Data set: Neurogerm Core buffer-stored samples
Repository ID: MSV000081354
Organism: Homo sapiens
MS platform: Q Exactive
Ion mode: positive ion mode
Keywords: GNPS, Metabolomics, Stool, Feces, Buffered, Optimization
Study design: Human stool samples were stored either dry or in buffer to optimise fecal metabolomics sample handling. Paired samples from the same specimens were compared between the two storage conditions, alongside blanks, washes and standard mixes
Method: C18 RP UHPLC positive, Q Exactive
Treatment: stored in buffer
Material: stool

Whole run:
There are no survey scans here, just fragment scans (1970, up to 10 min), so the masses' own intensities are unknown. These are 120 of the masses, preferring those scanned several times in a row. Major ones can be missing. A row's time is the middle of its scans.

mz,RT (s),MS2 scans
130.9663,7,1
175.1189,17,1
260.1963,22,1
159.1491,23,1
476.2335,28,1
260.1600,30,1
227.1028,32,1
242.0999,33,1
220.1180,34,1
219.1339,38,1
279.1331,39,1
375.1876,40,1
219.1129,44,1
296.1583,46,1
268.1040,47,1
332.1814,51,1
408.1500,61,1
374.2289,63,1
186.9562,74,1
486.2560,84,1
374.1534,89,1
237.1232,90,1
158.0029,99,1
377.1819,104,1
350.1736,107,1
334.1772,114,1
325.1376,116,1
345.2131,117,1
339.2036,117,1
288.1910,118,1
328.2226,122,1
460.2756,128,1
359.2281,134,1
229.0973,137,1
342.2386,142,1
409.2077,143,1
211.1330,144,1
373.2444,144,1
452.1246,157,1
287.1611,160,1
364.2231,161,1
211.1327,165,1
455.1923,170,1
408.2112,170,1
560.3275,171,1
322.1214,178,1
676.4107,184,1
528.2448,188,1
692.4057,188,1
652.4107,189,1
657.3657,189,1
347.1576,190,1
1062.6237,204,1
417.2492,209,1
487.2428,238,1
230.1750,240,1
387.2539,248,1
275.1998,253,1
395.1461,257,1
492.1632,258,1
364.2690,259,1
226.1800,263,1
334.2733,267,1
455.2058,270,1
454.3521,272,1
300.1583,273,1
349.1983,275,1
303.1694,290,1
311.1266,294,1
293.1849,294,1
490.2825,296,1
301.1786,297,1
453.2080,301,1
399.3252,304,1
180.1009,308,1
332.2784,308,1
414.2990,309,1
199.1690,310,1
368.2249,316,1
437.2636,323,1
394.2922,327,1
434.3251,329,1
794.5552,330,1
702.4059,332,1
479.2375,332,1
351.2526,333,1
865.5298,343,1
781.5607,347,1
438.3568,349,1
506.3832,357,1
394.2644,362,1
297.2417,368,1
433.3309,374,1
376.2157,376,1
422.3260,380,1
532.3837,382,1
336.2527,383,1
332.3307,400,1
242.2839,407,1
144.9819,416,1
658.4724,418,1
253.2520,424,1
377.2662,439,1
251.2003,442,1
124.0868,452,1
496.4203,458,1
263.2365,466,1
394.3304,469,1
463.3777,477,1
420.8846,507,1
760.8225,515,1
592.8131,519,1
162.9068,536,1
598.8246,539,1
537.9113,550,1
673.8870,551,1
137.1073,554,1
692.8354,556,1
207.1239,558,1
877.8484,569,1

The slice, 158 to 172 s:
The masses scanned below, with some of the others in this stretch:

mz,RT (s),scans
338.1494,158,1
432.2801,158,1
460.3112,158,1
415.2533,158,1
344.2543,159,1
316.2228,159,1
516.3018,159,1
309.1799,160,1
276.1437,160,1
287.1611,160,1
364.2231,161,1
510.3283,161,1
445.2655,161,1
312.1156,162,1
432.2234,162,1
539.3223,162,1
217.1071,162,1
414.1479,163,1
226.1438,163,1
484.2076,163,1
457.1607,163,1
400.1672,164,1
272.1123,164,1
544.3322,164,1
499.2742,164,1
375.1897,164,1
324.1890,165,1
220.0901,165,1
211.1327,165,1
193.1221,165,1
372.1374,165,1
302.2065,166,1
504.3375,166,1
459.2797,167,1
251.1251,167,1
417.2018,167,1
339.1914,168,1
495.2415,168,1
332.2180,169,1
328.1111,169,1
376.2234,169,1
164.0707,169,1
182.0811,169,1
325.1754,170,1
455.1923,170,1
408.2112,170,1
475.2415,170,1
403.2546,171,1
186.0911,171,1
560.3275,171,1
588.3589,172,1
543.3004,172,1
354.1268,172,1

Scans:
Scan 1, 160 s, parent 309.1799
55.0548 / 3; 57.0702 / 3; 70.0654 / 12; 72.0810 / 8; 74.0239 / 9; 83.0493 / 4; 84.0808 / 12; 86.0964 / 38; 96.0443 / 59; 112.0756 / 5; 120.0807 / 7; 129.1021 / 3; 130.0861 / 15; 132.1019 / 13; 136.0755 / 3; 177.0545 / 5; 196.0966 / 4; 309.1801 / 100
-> Tentative composition C16H25N2O4+. (p = 0.71).
Peaks:
  309.1801 C16H25N2O4+ precursor
  196.0966 C10H14NO3+
  177.0545 C10H9O3+
  136.0755 C8H10NO+
  132.1019 C6H14NO2+
  130.0861 C6H12NO2+
  129.1021 C6H13N2O+
  120.0807 C8H10N+
  112.0756 C6H10NO+
  96.0443 C5H6NO+
  86.0964 C5H12N+
  84.0808 C5H10N+
  83.0493 C5H7O+
  74.0239 C2H4NO2+
  72.0810 C4H10N+
  70.0654 C4H8N+
  57.0702 C4H9+
  55.0548 C4H7+

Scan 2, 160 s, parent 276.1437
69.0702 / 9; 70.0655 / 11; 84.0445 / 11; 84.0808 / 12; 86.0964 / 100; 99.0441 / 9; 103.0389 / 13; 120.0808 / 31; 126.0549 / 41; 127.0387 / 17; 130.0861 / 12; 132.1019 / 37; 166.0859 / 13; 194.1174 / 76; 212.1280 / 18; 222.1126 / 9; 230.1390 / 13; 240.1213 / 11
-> Likely formula C12H21NO6 ([M+H]+, ion C12H22NO6+). (p = 0.99).
Peaks:
  230.1390 C11H20NO4+
  222.1126 C12H16NO3+
  212.1280 C11H18NO3+
  194.1174 C11H16NO2+
  166.0859 C9H12NO2+
  132.1019 C6H14NO2+
  130.0861 C6H12NO2+
  127.0387 C6H7O3+
  126.0549 C6H8NO2+
  120.0808 C8H10N+
  103.0389 C4H7O3+
  99.0441 C5H7O2+
  86.0964 C5H12N+
  84.0808 C5H10N+
  84.0445 C4H6NO+
  70.0655 C4H8N+
  69.0702 C5H9+
Structure candidates for C12H21NO6 [M+H]+, most likely first:
  17% CCC(C)C(NC(=O)CC(C)(O)CC(=O)O)C(=O)O (in silico)
  83% not listed

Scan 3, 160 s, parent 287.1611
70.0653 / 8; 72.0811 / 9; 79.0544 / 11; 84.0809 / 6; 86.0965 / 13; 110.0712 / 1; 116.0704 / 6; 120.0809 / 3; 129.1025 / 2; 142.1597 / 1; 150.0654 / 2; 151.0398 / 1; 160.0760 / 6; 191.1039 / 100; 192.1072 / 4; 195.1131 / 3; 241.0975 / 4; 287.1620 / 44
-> Likely abacavir, Nc1nc(NC2CC2)c2ncn(C3C=CC(CO)C3)c2n1 (C14H18N6O, [M+H]+). (p = 0.80).
Peaks:
  287.1620 C14H19N6O+ precursor
  191.1039 C8H11N6+ from *n1cnc2c(NC3CC3)nc(N)nc21
  160.0760 C10H10NO+
  86.0965 C5H12N+
  84.0809 C5H10N+
  79.0544 C6H7+
  72.0811 C4H10N+
  70.0653 C4H8N+
Structure candidates for C14H18N6O [M+H]+, most likely first:
  80% abacavir, Nc1nc(NC2CC2)c2ncn(C3C=CC(CO)C3)c2n1
  3% Nc1nc(C2CC2)c2nc(N)n(C3C=CC(CO)C3)c2n1
  17% not listed

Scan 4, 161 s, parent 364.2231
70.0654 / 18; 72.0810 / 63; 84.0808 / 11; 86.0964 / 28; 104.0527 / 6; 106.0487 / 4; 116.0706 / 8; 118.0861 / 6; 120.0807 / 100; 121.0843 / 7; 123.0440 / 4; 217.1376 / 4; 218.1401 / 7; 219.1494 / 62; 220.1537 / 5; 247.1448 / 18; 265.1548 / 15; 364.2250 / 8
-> Tentatively Val-Phe-Val, CC(C)C(N)C(=O)NC(Cc1ccccc1)C(=O)NC(C(=O)O)C(C)C or a related isomer (C19H29N3O4, [M+H]+). (p = 0.52).
Peaks:
  364.2250 C19H30N3O4+ precursor
  265.1548 C14H21N2O3+
  247.1448 C14H19N2O2+
  219.1494 C13H19N2O+
  123.0440 C7H7O2+
  120.0807 C8H10N+
  118.0861 C5H12NO2+
  116.0706 C5H10NO2+
  86.0964 C5H12N+
  84.0808 C5H10N+
  72.0810 C4H10N+
  70.0654 C4H8N+

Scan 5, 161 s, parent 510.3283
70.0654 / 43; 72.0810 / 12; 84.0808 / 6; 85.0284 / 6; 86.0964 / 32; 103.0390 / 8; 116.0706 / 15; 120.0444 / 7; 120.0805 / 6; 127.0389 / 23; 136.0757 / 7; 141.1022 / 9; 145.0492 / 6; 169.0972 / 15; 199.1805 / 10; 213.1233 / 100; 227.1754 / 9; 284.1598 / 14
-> Likely formula C25H43N5O6 ([M+H]+, ion C25H44N5O6+). (p = 0.97).
Peaks:
  284.1598 C13H22N3O4+
  227.1754 C12H23N2O2+
  213.1233 C10H17N2O3+
  199.1805 C11H23N2O+
  169.0972 C8H13N2O2+
  145.0492 C6H9O4+
  141.1022 C7H13N2O+
  136.0757 C8H10NO+
  127.0389 C6H7O3+
  120.0805 C8H10N+
  120.0444 C7H6NO+
  116.0706 C5H10NO2+
  103.0390 C4H7O3+
  86.0964 C5H12N+
  85.0284 C4H5O2+
  84.0808 C5H10N+
  72.0810 C4H10N+
  70.0654 C4H8N+
Structure candidates for C25H43N5O6 [M+H]+, most likely first:
  6% CC(C)CC(N)C(=O)NC(CC(C)C)C(=O)NC(C)C(=O)N1CCCC1C(=O)N1CCCC1C(=O)O (in silico)
  3% CCC(C)C(N)C(=O)NC(C(=O)NC(C)C(=O)N1CCCC1C(=O)N1CCCC1C(=O)O)C(C)CC (in silico)
  3% CCC(C)C(NC(=O)C(N)CC(C)C)C(=O)NC(C)C(=O)N1CCCC1C(=O)N1CCCC1C(=O)O (in silico)
  88% not listed

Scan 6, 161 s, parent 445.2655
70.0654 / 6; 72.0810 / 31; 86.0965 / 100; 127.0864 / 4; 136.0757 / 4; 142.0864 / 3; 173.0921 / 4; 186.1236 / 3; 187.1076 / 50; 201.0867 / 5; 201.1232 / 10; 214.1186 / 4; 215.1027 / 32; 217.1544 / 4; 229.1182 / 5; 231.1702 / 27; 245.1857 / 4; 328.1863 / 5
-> Likely formula C20H36N4O7 ([M+H]+, ion C20H37N4O7+). (p = 0.99).
Peaks:
  328.1863 C15H26N3O5+
  231.1702 C11H23N2O3+
  229.1182 C10H17N2O4+
  215.1027 C9H15N2O4+
  214.1186 C9H16N3O3+
  201.1232 C9H17N2O3+
  201.0867 C8H13N2O4+
  187.1076 C8H15N2O3+
  173.0921 C7H13N2O3+
  136.0757 C8H10NO+
  86.0965 C5H12N+
  72.0810 C4H10N+
  70.0654 C4H8N+

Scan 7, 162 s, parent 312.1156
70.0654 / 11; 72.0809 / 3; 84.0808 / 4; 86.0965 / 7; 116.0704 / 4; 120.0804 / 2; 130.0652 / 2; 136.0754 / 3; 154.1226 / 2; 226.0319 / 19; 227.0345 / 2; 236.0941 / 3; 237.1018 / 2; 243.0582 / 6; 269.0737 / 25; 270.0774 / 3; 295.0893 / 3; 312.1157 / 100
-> Tentatively 6-piperazin-1-ylbenzo[b][1,4]benzothiazepin-2-ol, Oc1ccc2c(c1)Sc1ccccc1C(N1CCNCC1)=N2 or a related isomer (C17H17N3OS, [M+H]+). (p = 0.52).
Peaks:
  312.1157 C17H18N3OS+ precursor
  295.0893 C17H15N2OS+
  269.0737 C15H13N2OS+
  243.0582 C13H11N2OS+
  237.1018 C15H13N2O+
  236.0941 C15H12N2O+•
  226.0319 C13H8NOS+
  136.0754 C8H10NO+
  130.0652 C9H8N+
  120.0804 C8H10N+
  86.0965 C5H12N+
  84.0808 C5H10N+
  72.0809 C4H10N+
  70.0654 C4H8N+
Structure candidates for C17H17N3OS [M+H]+, most likely first:
  37% 6-piperazin-1-ylbenzo[b][1,4]benzothiazepin-2-ol, Oc1ccc2c(c1)Sc1ccccc1C(N1CCNCC1)=N2
  5% 6-piperazin-1-ylbenzo[b][1,4]benzothiazepin-9-ol, Oc1ccc2c(c1)Sc1ccccc1N=C2N1CCNCC1
  58% not listed

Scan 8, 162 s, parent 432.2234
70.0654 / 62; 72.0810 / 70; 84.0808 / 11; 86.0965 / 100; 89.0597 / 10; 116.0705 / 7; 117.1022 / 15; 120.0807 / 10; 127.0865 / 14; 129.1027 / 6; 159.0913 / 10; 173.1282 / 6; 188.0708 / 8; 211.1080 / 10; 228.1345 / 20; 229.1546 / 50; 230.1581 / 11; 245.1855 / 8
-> Tentatively CC(C)C(N)C(=O)NC(CCC(N)=O)C(=O)NC(Cc1c[nH]c2ccccc12)C(=O)O or a related isomer (C21H29N5O5, [M+H]+). (p = 0.69).
Peaks:
  245.1855 C12H25N2O3+
  229.1546 C11H21N2O3+
  228.1345 C10H18N3O3+
  211.1080 C10H15N2O3+
  188.0708 C11H10NO2+
  173.1282 C8H17N2O2+
  159.0913 C10H11N2+
  129.1027 C6H13N2O+
  127.0865 C6H11N2O+
  120.0807 C8H10N+
  117.1022 C5H13N2O+
  116.0705 C5H10NO2+
  86.0965 C5H12N+
  84.0808 C5H10N+
  72.0810 C4H10N+
  70.0654 C4H8N+

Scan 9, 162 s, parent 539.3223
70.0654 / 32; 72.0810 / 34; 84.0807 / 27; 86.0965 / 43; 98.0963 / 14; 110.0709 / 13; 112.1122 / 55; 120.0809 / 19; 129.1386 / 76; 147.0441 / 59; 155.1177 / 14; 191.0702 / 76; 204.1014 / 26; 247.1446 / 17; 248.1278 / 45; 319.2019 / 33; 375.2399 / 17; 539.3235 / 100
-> Likely formula C30H42N4O5 ([M+H]+, ion C30H43N4O5+). (p = 0.92).
Peaks:
  539.3235 C30H43N4O5+ precursor
  375.2399 C20H31N4O3+
  319.2019 C18H27N2O3+
  248.1278 C14H18NO3+
  247.1446 C14H19N2O2+
  204.1014 C12H14NO2+
  191.0702 C11H11O3+
  155.1177 C8H15N2O+
  147.0441 C9H7O2+
  129.1386 C7H17N2+
  120.0809 C8H10N+
  112.1122 C7H14N+
  110.0709 C5H8N3+
  98.0963 C6H12N+
  86.0965 C5H12N+
  84.0807 C5H10N+
  72.0810 C4H10N+
  70.0654 C4H8N+

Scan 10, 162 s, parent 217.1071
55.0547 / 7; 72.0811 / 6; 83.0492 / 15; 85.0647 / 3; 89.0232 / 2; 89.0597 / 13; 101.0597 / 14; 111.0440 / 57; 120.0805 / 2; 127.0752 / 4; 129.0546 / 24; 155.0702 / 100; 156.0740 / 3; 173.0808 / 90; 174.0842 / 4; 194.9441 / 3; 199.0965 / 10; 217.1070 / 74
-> Composition C10H17O5+; not identified further. (p = 0.99).
Peaks:
  217.1070 C10H17O5+ precursor
  199.0965 C10H15O4+
  173.0808 C8H13O4+
  155.0702 C8H11O3+
  129.0546 C6H9O3+
  127.0752 C7H11O2+
  111.0440 C6H7O2+
  101.0597 C5H9O2+
  89.0597 C4H9O2+
  83.0492 C5H7O+
  55.0547 C4H7+

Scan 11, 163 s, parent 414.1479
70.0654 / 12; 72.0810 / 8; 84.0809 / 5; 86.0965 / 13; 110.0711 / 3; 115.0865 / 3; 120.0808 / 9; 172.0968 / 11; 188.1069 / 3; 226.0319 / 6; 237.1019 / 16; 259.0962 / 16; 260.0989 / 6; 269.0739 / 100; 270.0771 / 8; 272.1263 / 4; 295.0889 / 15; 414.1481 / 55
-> Likely formula C21H23N3O4S ([M+H]+, ion C21H24N3O4S+). (p = 0.91). Likely class: Benzothiazepines.
Peaks:
  414.1481 C21H24N3O4S+ precursor
  295.0889 C17H15N2OS+
  269.0739 C15H13N2OS+
  259.0962 C15H15O4+
  237.1019 C15H13N2O+
  226.0319 C13H8NOS+
  172.0968 C8H14NO3+
  120.0808 C8H10N+
  86.0965 C5H12N+
  84.0809 C5H10N+
  72.0810 C4H10N+
  70.0654 C4H8N+
Structure candidates for C21H23N3O4S [M+H]+, most likely first:
  7% O=C(O)COCCN1CCN(C2=Nc3ccc(O)cc3Sc3ccccc32)CC1 (in silico)
  3% O=C(O)COCCN1CCN(C2=Nc3ccccc3Sc3ccc(O)cc32)CC1 (in silico)
  3% O=C(O)COCCN1CCN(C2=Nc3cccc(O)c3Sc3ccccc32)CC1 (in silico)
  87% not listed

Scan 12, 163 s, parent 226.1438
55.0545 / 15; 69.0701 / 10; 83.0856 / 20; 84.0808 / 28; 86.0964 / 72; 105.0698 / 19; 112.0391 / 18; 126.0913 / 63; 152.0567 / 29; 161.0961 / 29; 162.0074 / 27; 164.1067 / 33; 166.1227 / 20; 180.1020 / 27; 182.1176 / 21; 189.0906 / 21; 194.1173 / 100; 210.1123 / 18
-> Composition C12H20NO3+; not identified further. (p = 0.98).
Peaks:
  210.1123 C11H16NO3+
  194.1173 C11H16NO2+
  182.1176 C10H16NO2+
  180.1020 C10H14NO2+
  166.1227 C10H16NO+
  164.1067 C10H14NO+
  161.0961 C11H13O+
  126.0913 C7H12NO+
  112.0391 C5H6NO2+
  105.0698 C8H9+
  86.0964 C5H12N+
  84.0808 C5H10N+
  83.0856 C6H11+
  69.0701 C5H9+
  55.0545 C4H7+

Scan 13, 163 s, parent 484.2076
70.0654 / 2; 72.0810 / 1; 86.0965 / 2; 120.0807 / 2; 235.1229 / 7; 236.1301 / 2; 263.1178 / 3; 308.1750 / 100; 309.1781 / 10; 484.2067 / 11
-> Likely formula C25H29N3O7 ([M+H]+, ion C25H30N3O7+). (p = 0.88). Likely class: Azoles.
Peaks:
  484.2067 C25H30N3O7+ precursor
  308.1750 C19H22N3O+
  235.1229 C16H15N2+
Structure candidates for C25H29N3O7 [M+H]+, most likely first:
  23% CCN(C(=O)Cc1c(-c2ccc(C)cc2)nc2ccc(C)cn12)C1OC(C(=O)O)C(O)C(O)C1O (in silico)
  77% not listed

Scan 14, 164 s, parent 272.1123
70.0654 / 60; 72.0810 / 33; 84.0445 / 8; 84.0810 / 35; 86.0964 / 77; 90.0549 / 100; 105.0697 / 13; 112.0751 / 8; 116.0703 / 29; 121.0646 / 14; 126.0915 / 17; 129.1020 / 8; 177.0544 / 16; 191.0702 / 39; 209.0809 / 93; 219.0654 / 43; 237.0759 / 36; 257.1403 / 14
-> Composition C12H18NO6+; not identified further. (p = 0.98).
Peaks:
  237.0759 C12H13O5+
  219.0654 C12H11O4+
  209.0809 C11H13O4+
  191.0702 C11H11O3+
  177.0544 C10H9O3+
  121.0646 C8H9O+
  105.0697 C8H9+

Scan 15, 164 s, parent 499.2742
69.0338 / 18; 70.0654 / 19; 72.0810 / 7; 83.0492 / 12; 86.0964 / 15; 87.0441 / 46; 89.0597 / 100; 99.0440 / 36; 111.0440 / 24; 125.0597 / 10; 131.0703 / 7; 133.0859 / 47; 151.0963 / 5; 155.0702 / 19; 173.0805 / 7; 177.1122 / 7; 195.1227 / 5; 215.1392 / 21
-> Fragments with one fitting formula: 155.0702 C8H11O3+, 133.0859 C6H13O3+, 131.0703 C6H11O3+, 125.0597 C7H9O2+, 111.0440 C6H7O2+, 99.0440 C5H7O2+, 89.0597 C4H9O2+, 87.0441 C4H7O2+, 86.0964 C5H12N+, 83.0492 C5H7O+, 72.0810 C4H10N+, 70.0654 C4H8N+, 69.0338 C4H5O+. Possible markers: 133.0859 (polyethylene glycol unit), 89.0597 (polyethylene glycol unit), 86.0964 (leucine or isoleucine immonium).

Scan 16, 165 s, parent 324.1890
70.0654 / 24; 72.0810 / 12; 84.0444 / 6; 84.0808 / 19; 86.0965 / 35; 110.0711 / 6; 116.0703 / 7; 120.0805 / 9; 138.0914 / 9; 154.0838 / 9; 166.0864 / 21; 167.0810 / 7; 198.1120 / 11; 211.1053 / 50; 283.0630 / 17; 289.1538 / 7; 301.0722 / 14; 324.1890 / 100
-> Tentative composition C14H27N3NaO4+. (p = 0.55).
Peaks:
  324.1890 C14H27N3NaO4+ precursor
  211.1053 C8H16N2NaO3+
  198.1120 C10H16NO3+
  167.0810 C8H11N2O2+
  166.0864 C9H12NO2+
  154.0838 C6H13NNaO2+
  138.0914 C8H12NO+
  120.0805 C8H10N+
  116.0703 C5H10NO2+
  110.0711 C5H8N3+
  86.0965 C5H12N+
  84.0808 C5H10N+
  84.0444 C4H6NO+
  72.0810 C4H10N+
  70.0654 C4H8N+

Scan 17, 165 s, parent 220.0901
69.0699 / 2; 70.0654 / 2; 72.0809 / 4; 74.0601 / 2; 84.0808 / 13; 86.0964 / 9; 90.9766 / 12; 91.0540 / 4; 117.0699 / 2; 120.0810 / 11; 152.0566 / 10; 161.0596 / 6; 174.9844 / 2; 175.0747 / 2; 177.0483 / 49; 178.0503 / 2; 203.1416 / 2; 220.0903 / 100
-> Likely formula C11H13N3S ([M+H]+, ion C11H14N3S+). (p = 0.84).
Peaks:
  220.0903 C11H14N3S+ precursor
  177.0483 C9H9N2S+
  120.0810 C8H10N+
  91.0540 C7H7+
  84.0808 C5H10N+
  72.0809 C4H10N+
  70.0654 C4H8N+
  69.0699 C5H9+
Structure candidates for C11H13N3S [M+H]+, most likely first:
  46% 3-piperazin-1-yl-1,2-benzothiazole, c1ccc2c(N3CCNCC3)nsc2c1
  54% not listed

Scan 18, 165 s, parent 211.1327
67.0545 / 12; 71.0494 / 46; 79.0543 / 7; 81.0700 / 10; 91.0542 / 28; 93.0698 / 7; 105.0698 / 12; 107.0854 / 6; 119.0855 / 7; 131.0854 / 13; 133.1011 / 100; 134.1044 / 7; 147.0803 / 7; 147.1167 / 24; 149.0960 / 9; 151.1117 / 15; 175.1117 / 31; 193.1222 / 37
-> Likely formula C12H18O3 ([M+H]+, ion C12H19O3+). (p = 0.93).
Peaks:
  193.1222 C12H17O2+
  175.1117 C12H15O+
  151.1117 C10H15O+
  149.0960 C10H13O+
  147.1167 C11H15+
  147.0803 C10H11O+
  133.1011 C10H13+
  131.0854 C10H11+
  119.0855 C9H11+
  107.0854 C8H11+
  105.0698 C8H9+
  93.0698 C7H9+
  91.0542 C7H7+
  81.0700 C6H9+
  79.0543 C6H7+
  71.0494 C4H7O+
  67.0545 C5H7+
Structure candidates for C12H18O3 [M+H]+, most likely first:
  40% Jasmonic acid, CCC=CCC1C(=O)CCC1CC(=O)O
  60% not listed

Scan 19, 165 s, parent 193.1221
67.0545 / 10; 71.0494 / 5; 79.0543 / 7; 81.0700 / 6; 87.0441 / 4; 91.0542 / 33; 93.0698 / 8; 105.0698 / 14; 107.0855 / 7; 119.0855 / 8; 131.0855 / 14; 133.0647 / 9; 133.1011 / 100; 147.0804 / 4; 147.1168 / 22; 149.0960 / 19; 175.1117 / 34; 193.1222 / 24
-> Comes out with scan 18, and the two masses fit one molecule, C12H18O3, as [M+H]+ there and [M+H-H2O]+ here. So this ion is probably C12H17O2+.
Peaks:
  193.1222 C12H17O2+ precursor
  175.1117 C12H15O+
  149.0960 C10H13O+
  147.1168 C11H15+
  147.0804 C10H11O+
  133.1011 C10H13+
  133.0647 C9H9O+
  131.0855 C10H11+
  119.0855 C9H11+
  107.0855 C8H11+
  105.0698 C8H9+
  93.0698 C7H9+
  91.0542 C7H7+
  87.0441 C4H7O2+
  81.0700 C6H9+
  79.0543 C6H7+
  71.0494 C4H7O+
  67.0545 C5H7+

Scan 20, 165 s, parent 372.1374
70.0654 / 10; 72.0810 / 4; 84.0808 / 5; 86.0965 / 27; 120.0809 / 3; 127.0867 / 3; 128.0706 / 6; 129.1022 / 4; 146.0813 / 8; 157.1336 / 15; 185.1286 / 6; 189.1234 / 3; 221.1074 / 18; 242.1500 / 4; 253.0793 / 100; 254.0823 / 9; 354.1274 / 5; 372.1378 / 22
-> Likely formula C19H21N3O3S ([M+H]+, ion C19H22N3O3S+). (p = 0.84).
Peaks:
  372.1378 C19H22N3O3S+ precursor
  354.1274 C19H20N3O2S+
  253.0793 C15H13N2S+
  221.1074 C15H13N2+
  185.1286 C9H17N2O2+
  146.0813 C6H12NO3+
  128.0706 C6H10NO2+
  86.0965 C5H12N+
  84.0808 C5H10N+
  70.0654 C4H8N+

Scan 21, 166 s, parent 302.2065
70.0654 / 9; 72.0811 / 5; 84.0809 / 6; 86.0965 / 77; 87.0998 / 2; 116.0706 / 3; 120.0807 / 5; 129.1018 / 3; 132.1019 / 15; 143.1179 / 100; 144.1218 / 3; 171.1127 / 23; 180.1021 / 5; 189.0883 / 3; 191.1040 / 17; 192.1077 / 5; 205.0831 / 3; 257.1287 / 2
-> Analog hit: ValylIsoleucine | CCC(C)C(NC(=O)C(N)C(C)C)C(=O)O | [M+H]+ | delta +71.0371 | +C3H5NO. Likely C14H27N3O4, observed as [M+H]+. The link is tentative.
Peaks:
  143.1179 C7H15N2O+
  132.1019 C6H14NO2+
  129.1018 C6H13N2O+
  116.0706 C5H10NO2+
  86.0965 C5H12N+
  84.0809 C5H10N+
  72.0811 C4H10N+
  70.0654 C4H8N+

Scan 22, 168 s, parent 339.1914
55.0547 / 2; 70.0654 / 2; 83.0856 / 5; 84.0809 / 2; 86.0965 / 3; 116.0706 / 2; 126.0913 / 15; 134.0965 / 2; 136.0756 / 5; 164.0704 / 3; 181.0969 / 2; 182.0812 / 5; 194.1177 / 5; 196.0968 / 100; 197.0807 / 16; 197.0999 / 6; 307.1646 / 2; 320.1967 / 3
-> Tentative composition C17H27N2O5+. This ion alone may not settle the call. (p = 0.71).
Peaks:
  197.0807 C10H13O4+
  196.0968 C10H14NO3+
  194.1177 C11H16NO2+
  182.0812 C9H12NO3+
  136.0756 C8H10NO+
  126.0913 C7H12NO+
  83.0856 C6H11+

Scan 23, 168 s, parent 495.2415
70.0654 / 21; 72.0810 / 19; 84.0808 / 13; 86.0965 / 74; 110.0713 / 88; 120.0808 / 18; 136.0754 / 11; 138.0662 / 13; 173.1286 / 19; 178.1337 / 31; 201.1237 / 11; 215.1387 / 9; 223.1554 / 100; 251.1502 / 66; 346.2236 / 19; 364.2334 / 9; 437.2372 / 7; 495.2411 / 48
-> Likely formula C23H34N4O8 ([M+H]+, ion C23H35N4O8+). (p = 0.72).
Peaks:
  495.2411 C23H35N4O8+ precursor
  437.2372 C21H33N4O6+
  346.2236 C17H32NO6+
  223.1554 C11H19N4O+
  215.1387 C10H19N2O3+
  201.1237 C9H17N2O3+
  178.1337 C10H16N3+
  173.1286 C8H17N2O2+
  138.0662 C6H8N3O+
  136.0754 C8H10NO+
  120.0808 C8H10N+
  110.0713 C5H8N3+
  86.0965 C5H12N+
  84.0808 C5H10N+
  72.0810 C4H10N+
  70.0654 C4H8N+

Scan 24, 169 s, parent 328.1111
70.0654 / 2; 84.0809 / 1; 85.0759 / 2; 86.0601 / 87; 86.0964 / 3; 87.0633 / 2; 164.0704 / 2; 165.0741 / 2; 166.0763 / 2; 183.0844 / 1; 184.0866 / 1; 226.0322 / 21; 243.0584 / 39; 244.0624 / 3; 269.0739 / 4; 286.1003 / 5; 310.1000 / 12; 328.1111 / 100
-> Likely formula C17H17N3O2S ([M+H]+, ion C17H18N3O2S+). (p = 0.74).
Peaks:
  328.1111 C17H18N3O2S+ precursor
  310.1000 C17H16N3OS+
  286.1003 C15H16N3OS+
  269.0739 C15H13N2OS+
  243.0584 C13H11N2OS+
  226.0322 C13H8NOS+
  86.0601 C4H8NO+

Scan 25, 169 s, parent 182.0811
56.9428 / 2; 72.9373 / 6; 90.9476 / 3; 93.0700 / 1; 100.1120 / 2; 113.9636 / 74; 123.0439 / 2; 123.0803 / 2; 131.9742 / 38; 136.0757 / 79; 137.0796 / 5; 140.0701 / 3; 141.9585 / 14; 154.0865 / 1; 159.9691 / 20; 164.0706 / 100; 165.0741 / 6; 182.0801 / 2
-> Tentative composition C9H12NO3+. (p = 0.68).
Peaks:
  182.0801 C9H12NO3+ precursor
  164.0706 C9H10NO2+
  136.0757 C8H10NO+
Structure candidates for C9H11NO3 [M+H]+, most likely first:
  10% Tyrosine, NC(Cc1ccc(O)cc1)C(=O)O
  90% not listed

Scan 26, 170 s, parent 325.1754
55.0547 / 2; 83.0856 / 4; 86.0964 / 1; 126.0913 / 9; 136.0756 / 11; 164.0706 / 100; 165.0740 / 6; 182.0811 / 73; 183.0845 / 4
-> Likely formula C16H24N2O5 ([M+H]+, ion C16H25N2O5+). This scan alone may not settle the call. (p = 0.70).
Peaks:
  182.0811 C9H12NO3+
  164.0706 C9H10NO2+
  136.0756 C8H10NO+
  126.0913 C7H12NO+
  83.0856 C6H11+

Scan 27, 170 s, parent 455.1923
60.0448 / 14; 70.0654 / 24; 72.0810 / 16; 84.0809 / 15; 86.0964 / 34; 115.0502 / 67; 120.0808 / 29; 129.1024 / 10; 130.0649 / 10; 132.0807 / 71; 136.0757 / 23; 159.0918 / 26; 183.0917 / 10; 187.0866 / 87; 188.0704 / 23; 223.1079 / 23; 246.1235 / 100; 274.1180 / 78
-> [M+H]+ of C23H26N4O6; probably NC(CO)C(=O)NC(Cc1c[nH]c2ccccc12)C(=O)NC(Cc1ccc(O)cc1)C(=O)O or a near isomer. (p = 0.78). Likely class: Polypeptides.
Peaks:
  274.1180 C14H16N3O3+
  246.1235 C13H16N3O2+
  223.1079 C11H15N2O3+
  188.0704 C11H10NO2+
  187.0866 C11H11N2O+
  183.0917 C12H11N2+
  159.0918 C10H11N2+
  136.0757 C8H10NO+
  132.0807 C9H10N+
  130.0649 C9H8N+
  129.1024 C6H13N2O+
  120.0808 C8H10N+
  115.0502 C4H7N2O2+
  86.0964 C5H12N+
  84.0809 C5H10N+
  72.0810 C4H10N+
  70.0654 C4H8N+
  60.0448 C2H6NO+

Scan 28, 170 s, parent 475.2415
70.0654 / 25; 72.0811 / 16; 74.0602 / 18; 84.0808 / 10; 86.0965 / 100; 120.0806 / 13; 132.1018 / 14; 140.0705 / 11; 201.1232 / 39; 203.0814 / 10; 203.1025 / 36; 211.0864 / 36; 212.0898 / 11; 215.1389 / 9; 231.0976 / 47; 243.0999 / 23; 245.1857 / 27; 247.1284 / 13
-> Fragments with one fitting formula: 140.0705 C7H10NO2+, 132.1018 C6H14NO2+, 120.0806 C8H10N+, 86.0965 C5H12N+, 84.0808 C5H10N+, 74.0602 C3H8NO+, 72.0811 C4H10N+, 70.0654 C4H8N+. Possible markers: 86.0965 (leucine or isoleucine immonium), 70.0654 (proline immonium).

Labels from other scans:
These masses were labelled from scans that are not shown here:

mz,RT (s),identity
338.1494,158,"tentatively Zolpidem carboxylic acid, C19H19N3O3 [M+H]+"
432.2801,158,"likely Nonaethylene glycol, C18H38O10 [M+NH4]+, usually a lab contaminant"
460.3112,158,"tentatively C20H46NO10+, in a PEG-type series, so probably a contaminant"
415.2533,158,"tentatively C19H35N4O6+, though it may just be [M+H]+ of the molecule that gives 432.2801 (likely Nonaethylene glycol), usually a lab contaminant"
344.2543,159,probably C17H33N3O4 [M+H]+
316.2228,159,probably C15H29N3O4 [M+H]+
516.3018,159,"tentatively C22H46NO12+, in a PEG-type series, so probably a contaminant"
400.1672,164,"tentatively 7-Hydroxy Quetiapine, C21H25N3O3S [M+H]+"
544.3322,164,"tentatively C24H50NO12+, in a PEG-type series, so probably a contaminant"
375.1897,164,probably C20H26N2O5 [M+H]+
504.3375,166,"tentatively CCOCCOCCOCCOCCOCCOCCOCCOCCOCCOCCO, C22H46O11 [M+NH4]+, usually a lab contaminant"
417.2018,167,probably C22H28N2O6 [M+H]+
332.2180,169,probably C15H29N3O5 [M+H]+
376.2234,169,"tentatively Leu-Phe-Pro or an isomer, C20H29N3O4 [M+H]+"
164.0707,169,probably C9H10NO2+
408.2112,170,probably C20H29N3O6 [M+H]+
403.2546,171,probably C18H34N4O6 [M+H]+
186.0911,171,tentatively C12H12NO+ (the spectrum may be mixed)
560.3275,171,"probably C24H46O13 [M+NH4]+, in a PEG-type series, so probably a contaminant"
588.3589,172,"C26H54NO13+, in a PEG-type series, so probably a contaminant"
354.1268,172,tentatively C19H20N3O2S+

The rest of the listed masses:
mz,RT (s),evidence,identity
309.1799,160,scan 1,tentatively C16H25N2O4+
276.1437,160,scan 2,probably C12H21NO6 [M+H]+
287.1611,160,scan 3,"likely abacavir, C14H18N6O [M+H]+"
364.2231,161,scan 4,"tentatively Val-Phe-Val or an isomer, C19H29N3O4 [M+H]+"
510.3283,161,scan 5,probably C25H43N5O6 [M+H]+
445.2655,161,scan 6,probably C20H36N4O7 [M+H]+
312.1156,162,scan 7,"tentatively 6-piperazin-1-ylbenzo[b][1,4]benzothiazepin-2-ol or an isomer, C17H17N3OS [M+H]+"
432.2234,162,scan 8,"tentatively CC(C)C(N)C(=O)NC(CCC(N)=O)C(=O)NC(Cc1c[nH]c2ccccc12)C(=O)O or an isomer, C21H29N5O5 [M+H]+"
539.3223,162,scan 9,probably C30H42N4O5 [M+H]+
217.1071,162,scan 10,C10H17O5+
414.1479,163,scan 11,probably C21H23N3O4S [M+H]+
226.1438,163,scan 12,C12H20NO3+
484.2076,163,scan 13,probably C25H29N3O7 [M+H]+
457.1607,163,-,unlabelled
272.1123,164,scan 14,C12H18NO6+
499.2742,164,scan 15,unlabelled
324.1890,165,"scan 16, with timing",probably [M+Na]+ of the molecule that gives 302.2065 (C14H27N3O4)
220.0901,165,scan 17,probably C11H13N3S [M+H]+
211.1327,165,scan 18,probably C12H18O3 [M+H]+
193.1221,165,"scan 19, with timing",probably [M+H-H2O]+ of the molecule that gives 211.1327 (C12H18O3)
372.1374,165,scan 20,probably C19H21N3O3S [M+H]+
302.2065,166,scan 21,probably C14H27N3O4 [M+H]+
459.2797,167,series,"probably an ethoxylated polymer, in a series with steps of C2H4O"
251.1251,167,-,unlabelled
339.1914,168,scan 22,tentatively C17H27N2O5+
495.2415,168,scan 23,probably C23H34N4O8 [M+H]+
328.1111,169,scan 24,probably C17H17N3O2S [M+H]+
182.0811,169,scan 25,tentatively C9H12NO3+
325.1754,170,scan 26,probably C16H24N2O5 [M+H]+
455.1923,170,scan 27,"likely NC(CO)C(=O)NC(Cc1c[nH]c2ccccc12)C(=O)NC(Cc1ccc(O)cc1)C(=O)O or an isomer, C23H26N4O6 [M+H]+"
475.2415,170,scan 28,unlabelled
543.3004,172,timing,"probably [M+H]+ of the molecule that gives 560.3275 (C24H46O13), in a PEG-type series, so probably a contaminant"

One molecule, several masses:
- At 165 s, 2 masses probably come from one molecule, C12H18O3: 211.1327 [M+H]+ and 193.1221 [M+H-H2O]+.
- At 166 s, 2 masses probably come from one molecule, C14H27N3O4: 302.2065 [M+H]+ and 324.1890 [M+Na]+.
- At 171 s, 2 masses probably come from one molecule, C24H46O13, in a PEG-type series, so probably a contaminant: 560.3275 [M+NH4]+ and 543.3004 [M+H]+.